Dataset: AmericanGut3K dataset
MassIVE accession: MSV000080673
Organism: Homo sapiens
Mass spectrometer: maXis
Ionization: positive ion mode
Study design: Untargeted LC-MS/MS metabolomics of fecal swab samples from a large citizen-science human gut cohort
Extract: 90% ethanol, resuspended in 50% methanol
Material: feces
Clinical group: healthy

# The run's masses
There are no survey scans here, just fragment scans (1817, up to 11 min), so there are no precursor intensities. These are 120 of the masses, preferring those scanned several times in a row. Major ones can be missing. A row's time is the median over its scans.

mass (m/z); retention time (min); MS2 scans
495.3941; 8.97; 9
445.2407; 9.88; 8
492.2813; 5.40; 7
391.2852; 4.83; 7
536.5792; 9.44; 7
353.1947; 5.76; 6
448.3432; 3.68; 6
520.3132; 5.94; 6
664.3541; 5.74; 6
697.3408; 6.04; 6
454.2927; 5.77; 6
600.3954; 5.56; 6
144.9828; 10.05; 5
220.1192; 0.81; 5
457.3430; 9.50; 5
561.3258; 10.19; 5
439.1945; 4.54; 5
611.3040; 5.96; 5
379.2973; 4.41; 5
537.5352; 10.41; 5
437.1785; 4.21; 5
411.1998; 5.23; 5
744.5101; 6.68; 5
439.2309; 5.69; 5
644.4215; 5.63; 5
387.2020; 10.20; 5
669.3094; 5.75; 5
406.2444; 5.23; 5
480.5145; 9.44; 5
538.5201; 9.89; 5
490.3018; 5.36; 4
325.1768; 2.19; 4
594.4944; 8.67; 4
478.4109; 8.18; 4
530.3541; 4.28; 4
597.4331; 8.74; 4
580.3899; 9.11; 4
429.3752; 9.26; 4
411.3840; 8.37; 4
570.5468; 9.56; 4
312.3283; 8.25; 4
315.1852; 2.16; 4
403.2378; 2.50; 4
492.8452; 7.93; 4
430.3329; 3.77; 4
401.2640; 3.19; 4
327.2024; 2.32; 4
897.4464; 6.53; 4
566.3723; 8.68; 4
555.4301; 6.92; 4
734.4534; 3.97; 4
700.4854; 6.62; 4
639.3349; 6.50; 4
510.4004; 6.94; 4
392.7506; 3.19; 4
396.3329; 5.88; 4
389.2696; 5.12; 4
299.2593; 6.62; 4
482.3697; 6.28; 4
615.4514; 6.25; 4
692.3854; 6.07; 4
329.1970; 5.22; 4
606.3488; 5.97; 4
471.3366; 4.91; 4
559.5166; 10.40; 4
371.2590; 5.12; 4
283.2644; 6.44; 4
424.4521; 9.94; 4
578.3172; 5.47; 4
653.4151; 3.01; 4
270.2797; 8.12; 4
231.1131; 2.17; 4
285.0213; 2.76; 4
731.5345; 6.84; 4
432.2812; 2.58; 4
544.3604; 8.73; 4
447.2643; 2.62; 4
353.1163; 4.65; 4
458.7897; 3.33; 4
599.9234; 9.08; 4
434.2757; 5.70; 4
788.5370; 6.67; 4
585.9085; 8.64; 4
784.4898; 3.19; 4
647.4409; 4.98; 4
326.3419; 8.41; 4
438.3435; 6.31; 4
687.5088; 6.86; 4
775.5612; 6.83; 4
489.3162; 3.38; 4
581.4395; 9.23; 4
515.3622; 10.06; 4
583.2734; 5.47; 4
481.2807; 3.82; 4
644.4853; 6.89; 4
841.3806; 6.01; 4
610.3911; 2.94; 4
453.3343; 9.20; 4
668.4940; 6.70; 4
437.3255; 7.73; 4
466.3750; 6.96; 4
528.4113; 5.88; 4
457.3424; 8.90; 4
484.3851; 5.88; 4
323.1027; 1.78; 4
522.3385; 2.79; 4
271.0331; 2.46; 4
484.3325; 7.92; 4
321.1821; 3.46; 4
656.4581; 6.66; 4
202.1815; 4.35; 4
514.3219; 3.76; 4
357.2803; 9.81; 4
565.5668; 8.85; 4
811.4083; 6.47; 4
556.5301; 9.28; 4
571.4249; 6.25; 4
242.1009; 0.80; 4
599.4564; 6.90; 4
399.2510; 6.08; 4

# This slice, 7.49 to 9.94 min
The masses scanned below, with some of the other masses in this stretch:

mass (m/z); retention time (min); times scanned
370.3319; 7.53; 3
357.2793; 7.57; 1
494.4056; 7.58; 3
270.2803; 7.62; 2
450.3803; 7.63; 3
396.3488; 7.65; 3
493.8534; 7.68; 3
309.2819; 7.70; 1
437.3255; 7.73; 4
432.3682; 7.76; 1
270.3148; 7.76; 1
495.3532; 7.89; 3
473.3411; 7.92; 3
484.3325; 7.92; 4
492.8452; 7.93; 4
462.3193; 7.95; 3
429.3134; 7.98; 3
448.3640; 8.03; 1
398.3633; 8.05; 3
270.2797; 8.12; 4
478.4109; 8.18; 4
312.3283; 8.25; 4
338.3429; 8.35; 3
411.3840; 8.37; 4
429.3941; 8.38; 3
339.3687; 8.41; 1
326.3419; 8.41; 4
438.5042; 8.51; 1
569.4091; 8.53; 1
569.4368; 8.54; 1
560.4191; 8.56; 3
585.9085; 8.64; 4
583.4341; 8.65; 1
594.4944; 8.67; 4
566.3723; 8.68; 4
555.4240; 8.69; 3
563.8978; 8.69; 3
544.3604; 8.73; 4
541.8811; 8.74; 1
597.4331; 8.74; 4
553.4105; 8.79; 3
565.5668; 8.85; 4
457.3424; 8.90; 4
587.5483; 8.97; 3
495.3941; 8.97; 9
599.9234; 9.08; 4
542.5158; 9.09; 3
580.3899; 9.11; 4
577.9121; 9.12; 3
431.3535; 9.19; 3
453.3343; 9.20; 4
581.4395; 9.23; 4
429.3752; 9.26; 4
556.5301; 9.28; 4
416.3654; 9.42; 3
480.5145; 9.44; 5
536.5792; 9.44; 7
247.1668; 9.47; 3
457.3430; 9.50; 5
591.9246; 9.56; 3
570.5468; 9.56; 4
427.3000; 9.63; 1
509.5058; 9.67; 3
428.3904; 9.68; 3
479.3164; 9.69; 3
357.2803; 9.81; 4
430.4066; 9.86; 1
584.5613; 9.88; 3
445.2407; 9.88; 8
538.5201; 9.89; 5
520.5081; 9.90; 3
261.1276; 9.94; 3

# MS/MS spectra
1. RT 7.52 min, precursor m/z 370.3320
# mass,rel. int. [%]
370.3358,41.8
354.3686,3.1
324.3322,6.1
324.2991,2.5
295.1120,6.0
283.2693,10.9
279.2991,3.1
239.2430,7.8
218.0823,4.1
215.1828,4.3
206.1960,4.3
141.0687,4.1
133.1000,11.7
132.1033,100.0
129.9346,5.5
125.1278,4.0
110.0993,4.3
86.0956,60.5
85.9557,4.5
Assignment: The ion is C22H44NO3+. A better scan would help confirm this.

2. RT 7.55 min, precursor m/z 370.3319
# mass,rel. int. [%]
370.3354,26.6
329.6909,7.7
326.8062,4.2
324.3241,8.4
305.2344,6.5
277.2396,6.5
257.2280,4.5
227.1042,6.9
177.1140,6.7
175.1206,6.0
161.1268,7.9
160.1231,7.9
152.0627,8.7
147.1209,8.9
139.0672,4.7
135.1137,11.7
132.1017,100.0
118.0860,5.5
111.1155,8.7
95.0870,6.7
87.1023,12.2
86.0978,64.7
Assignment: The ion is C22H44NO3+. A better scan would help confirm this. Confidence 0.98.
Assigned peaks:
- 118.0860 C5H12NO2+
- 132.1017 C6H14NO2+
- 324.3241 C21H42NO+ (loss of CH2O2)

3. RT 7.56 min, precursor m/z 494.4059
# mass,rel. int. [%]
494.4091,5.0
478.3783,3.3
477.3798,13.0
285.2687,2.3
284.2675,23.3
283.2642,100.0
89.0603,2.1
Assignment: The ion is C26H56NO7+. Some main peaks are unassigned, so the spectrum may be mixed.

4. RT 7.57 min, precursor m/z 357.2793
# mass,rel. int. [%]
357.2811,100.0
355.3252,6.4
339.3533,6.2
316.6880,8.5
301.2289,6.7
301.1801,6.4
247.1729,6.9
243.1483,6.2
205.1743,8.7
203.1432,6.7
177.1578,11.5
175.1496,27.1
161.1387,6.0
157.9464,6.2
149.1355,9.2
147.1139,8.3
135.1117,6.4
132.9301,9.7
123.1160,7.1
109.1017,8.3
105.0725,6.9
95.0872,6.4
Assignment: By mass alone: 135.1117 C5H15N2O2+, 123.1160 C9H15+, 109.1017 C8H13+. Formula: undetermined. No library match.

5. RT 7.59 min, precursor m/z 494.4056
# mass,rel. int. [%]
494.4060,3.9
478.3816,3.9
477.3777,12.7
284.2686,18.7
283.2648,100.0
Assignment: The ion is C26H56NO7+. Some main peaks are unassigned, so the spectrum may be mixed.

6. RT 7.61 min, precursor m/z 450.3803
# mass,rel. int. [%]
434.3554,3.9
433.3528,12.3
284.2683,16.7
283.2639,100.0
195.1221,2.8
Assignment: The ion is C24H52NO6+. Some main peaks are unassigned, so the spectrum may be mixed.

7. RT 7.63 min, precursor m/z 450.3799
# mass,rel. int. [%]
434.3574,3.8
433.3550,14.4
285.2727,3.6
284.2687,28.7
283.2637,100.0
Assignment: The ion is C24H52NO6+. Some main peaks are unassigned, so the spectrum may be mixed.

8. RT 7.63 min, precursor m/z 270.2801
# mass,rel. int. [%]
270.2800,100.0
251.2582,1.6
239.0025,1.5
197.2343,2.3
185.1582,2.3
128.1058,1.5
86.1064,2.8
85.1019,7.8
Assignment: Ion formula probably C17H36NO+. A better scan would help confirm this.

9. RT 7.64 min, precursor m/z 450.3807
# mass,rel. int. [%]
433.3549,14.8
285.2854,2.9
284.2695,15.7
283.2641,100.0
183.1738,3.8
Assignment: The ion is C24H52NO6+. Some main peaks are unassigned, so the spectrum may be mixed.

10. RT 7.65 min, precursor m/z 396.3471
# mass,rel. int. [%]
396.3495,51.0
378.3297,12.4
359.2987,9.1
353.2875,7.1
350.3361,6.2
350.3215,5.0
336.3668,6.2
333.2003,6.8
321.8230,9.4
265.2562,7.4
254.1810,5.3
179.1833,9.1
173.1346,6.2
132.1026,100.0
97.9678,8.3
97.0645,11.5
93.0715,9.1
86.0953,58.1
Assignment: By mass alone: 132.1026 C6H14NO2+, 86.0953 C5H12N+. Possible markers: 86.0953 (leucine or isoleucine immonium). Tentative formulas, best first: C24H46NO3+ 0.43. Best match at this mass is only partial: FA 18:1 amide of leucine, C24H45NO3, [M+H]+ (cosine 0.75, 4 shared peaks).

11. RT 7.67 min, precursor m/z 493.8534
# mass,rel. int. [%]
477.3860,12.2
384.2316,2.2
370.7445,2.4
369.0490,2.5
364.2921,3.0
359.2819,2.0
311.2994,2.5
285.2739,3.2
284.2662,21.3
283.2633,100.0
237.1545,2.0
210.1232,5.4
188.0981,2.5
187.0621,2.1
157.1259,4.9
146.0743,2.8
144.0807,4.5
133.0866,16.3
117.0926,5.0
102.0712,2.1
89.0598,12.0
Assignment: By mass alone: 89.0598 C4H9O2+. Formula: undetermined. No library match.

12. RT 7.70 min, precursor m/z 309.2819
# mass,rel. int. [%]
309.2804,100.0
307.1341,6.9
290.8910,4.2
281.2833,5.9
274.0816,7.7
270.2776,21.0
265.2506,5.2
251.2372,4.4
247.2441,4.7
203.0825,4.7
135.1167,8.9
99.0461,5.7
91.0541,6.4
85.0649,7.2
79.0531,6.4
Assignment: By mass alone: 91.0541 C7H7+, 85.0649 C5H9O+. Possible markers: 91.0541 (benzyl or tropylium). Formula: undetermined. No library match.

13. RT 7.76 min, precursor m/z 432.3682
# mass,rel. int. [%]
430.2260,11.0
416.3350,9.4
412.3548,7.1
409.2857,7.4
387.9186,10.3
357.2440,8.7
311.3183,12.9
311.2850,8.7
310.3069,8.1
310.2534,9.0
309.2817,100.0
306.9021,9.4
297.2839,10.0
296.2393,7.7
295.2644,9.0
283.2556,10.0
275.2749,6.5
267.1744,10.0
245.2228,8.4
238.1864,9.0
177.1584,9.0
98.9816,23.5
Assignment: Ion formula probably C24H50NO5+. A better scan would help confirm this. Some main peaks are unassigned, so the spectrum may be mixed.

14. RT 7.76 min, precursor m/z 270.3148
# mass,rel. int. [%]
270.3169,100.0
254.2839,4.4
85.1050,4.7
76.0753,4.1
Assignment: The ion is C18H40N+.

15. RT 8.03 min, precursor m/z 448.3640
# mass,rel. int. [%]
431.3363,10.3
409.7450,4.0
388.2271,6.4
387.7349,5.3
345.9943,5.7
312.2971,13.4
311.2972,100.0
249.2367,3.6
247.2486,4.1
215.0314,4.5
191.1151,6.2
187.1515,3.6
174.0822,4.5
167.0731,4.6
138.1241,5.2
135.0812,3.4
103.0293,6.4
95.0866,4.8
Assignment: Ion formula probably C24H50NO6+. A better scan would help confirm this.

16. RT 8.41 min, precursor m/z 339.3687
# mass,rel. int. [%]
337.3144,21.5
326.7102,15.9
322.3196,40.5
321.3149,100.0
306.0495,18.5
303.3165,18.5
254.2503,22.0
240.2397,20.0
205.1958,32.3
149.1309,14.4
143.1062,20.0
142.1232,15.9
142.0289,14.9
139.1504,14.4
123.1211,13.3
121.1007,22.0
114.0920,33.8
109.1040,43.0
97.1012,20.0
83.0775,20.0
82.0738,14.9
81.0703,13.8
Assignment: By mass alone: 121.1007 C9H13+, 114.0920 C6H12NO+, 97.1012 C7H13+, 81.0703 C6H9+. Formula: undetermined. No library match.

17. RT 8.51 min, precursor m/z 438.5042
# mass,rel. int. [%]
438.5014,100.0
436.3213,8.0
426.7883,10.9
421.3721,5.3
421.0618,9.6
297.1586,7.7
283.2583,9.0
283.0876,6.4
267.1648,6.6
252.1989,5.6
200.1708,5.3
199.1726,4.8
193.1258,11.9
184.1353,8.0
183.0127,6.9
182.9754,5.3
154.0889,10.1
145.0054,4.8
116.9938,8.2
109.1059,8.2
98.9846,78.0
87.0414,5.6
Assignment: Likely inorganic or metal-containing ion. A better scan would help confirm this. Confidence 0.51.

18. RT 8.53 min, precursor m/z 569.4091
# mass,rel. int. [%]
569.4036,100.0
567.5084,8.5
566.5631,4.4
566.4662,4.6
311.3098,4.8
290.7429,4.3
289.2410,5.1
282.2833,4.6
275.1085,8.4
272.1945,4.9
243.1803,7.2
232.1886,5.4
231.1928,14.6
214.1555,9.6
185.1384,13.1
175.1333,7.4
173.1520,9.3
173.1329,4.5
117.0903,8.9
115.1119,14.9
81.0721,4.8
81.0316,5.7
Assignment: By mass alone: 173.1329 C13H17+, 115.1119 C7H15O+. Formula: undetermined. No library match.

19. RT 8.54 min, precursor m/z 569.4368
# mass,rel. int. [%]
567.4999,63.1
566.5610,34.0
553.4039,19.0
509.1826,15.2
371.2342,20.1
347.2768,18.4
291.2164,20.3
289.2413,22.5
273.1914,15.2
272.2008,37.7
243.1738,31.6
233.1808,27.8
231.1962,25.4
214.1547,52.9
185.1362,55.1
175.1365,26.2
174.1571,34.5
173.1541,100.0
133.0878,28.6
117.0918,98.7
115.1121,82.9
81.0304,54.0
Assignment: By mass alone: 173.1541 C10H21O2+, 117.0918 C6H13O2+, 115.1121 C7H15O+. Formula: undetermined. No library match.

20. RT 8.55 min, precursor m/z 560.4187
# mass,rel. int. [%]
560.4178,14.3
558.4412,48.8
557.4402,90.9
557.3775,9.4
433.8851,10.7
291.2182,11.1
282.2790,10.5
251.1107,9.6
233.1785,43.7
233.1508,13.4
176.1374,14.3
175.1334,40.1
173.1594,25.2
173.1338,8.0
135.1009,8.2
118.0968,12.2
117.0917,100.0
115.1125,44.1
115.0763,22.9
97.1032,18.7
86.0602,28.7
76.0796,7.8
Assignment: By mass alone: 135.1009 C6H15O3+, 117.0917 C6H13O2+, 115.1125 C7H15O+, 86.0602 C4H8NO+. Formula: undetermined. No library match.

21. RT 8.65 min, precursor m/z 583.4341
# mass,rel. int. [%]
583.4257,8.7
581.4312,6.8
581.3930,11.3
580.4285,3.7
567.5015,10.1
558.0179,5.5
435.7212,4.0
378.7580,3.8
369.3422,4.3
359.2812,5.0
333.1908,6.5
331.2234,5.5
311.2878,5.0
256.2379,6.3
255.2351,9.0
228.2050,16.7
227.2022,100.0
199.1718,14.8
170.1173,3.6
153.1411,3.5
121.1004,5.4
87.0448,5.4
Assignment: Ion formula probably C32H64KO6+. A better scan would help confirm this.

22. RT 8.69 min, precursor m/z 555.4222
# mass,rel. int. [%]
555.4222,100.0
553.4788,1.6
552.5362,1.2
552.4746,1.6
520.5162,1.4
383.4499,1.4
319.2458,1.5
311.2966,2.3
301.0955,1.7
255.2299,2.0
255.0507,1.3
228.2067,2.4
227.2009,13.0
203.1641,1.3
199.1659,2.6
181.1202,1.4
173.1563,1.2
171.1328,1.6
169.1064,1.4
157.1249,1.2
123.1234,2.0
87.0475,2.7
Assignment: The ion is C30H60NaO7+. A better scan would help confirm this.

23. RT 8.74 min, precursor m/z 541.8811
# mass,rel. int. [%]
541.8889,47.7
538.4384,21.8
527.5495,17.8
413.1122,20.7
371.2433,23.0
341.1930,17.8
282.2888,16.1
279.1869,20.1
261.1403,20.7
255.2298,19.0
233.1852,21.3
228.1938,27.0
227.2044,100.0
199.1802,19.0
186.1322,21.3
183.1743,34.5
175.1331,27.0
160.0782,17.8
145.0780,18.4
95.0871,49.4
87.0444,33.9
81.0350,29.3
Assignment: By mass alone: 87.0444 C4H7O2+. Formula: undetermined. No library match.

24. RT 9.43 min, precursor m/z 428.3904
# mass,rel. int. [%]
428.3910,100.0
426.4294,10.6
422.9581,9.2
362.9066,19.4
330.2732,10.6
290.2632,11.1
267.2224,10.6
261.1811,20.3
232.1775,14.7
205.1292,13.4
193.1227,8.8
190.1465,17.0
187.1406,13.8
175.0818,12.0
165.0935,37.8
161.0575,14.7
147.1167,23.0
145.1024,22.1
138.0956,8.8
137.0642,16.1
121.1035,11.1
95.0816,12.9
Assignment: Ion formula probably C29H50NO+. A better scan would help confirm this.

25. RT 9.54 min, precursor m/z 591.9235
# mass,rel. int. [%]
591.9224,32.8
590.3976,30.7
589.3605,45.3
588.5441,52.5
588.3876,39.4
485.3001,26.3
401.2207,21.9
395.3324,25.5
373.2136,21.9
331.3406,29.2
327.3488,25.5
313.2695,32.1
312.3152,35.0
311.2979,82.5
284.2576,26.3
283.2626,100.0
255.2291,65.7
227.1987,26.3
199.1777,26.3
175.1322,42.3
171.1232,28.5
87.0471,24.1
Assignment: By mass alone: 171.1232 C7H15N4O+. Formula: undetermined. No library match.

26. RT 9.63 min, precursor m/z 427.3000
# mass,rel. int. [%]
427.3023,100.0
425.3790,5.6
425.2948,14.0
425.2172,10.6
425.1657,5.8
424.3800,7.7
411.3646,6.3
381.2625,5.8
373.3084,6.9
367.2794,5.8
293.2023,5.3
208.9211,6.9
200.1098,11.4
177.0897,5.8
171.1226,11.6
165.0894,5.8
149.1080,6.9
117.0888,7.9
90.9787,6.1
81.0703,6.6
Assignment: Ion formula probably C22H44NaO6+. A better scan would help confirm this.

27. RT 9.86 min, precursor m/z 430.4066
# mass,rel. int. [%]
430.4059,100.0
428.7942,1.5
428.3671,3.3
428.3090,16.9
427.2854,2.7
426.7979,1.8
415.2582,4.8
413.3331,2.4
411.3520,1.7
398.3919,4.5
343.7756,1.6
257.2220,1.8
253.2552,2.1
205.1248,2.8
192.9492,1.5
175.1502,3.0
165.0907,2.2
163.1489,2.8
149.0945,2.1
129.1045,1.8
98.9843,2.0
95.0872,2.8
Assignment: Ion formula probably C29H52NO+. A better scan would help confirm this.

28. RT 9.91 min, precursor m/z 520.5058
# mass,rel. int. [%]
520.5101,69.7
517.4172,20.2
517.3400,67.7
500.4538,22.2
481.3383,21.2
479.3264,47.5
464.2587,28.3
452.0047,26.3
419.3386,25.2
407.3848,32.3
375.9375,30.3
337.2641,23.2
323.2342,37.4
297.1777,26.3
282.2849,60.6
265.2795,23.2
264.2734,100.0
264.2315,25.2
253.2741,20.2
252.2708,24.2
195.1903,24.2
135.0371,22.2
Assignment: The ion is C34H66NO2+. A better scan would help confirm this. Some main peaks are unassigned, so the spectrum may be mixed.

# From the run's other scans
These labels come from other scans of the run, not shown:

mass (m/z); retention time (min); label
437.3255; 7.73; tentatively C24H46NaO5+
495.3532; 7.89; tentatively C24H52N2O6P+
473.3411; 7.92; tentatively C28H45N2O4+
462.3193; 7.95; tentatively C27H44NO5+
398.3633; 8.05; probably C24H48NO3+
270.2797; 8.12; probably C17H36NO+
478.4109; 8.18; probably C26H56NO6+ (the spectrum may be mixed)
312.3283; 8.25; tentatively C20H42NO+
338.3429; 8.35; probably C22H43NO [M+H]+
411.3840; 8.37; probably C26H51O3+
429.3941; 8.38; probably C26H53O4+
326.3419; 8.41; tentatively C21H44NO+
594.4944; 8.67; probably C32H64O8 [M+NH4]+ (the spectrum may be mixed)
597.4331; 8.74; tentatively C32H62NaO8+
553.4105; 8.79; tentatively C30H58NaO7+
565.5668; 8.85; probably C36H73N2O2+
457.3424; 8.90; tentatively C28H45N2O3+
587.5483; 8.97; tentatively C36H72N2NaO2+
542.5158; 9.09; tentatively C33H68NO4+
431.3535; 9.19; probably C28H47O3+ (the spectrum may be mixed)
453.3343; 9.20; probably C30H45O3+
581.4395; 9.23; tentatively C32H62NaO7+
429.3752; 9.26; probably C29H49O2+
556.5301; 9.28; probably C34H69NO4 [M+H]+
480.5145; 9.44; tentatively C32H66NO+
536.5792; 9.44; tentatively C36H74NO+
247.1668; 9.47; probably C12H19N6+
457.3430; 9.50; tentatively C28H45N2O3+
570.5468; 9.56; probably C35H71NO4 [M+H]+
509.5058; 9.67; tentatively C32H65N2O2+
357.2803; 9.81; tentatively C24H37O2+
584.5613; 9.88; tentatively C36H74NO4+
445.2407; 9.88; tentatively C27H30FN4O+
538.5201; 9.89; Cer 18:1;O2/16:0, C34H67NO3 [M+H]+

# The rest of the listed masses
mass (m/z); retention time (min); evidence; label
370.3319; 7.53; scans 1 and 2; probably C22H44NO3+
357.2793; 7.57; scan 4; unassigned
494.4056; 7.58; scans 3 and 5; probably C26H56NO7+ (the spectrum may be mixed)
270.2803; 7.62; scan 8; tentatively C17H36NO+
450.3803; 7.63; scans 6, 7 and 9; probably C24H52NO6+ (the spectrum may be mixed)
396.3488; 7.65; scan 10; unassigned
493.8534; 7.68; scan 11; unassigned
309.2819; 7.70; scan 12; unassigned
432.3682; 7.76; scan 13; tentatively C24H50NO5+ (the spectrum may be mixed)
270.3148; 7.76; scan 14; probably C18H40N+
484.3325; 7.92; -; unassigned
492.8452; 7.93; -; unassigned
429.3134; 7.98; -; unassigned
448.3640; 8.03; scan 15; tentatively C24H50NO6+
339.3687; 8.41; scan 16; unassigned
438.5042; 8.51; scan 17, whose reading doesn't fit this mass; unassigned
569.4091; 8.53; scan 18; unassigned
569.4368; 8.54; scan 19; unassigned
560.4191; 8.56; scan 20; unassigned
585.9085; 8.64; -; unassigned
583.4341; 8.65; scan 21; tentatively C32H64KO6+
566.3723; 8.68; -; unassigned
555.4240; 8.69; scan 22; probably C30H60NaO7+
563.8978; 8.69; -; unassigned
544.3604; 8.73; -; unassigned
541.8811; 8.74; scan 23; unassigned
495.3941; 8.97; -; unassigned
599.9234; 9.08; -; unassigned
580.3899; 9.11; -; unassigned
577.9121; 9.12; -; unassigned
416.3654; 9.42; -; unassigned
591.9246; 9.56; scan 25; unassigned
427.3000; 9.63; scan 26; tentatively C22H44NaO6+
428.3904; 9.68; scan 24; tentatively C29H50NO+
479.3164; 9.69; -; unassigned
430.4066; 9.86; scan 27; tentatively C29H52NO+
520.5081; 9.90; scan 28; probably C34H66NO2+ (the spectrum may be mixed)
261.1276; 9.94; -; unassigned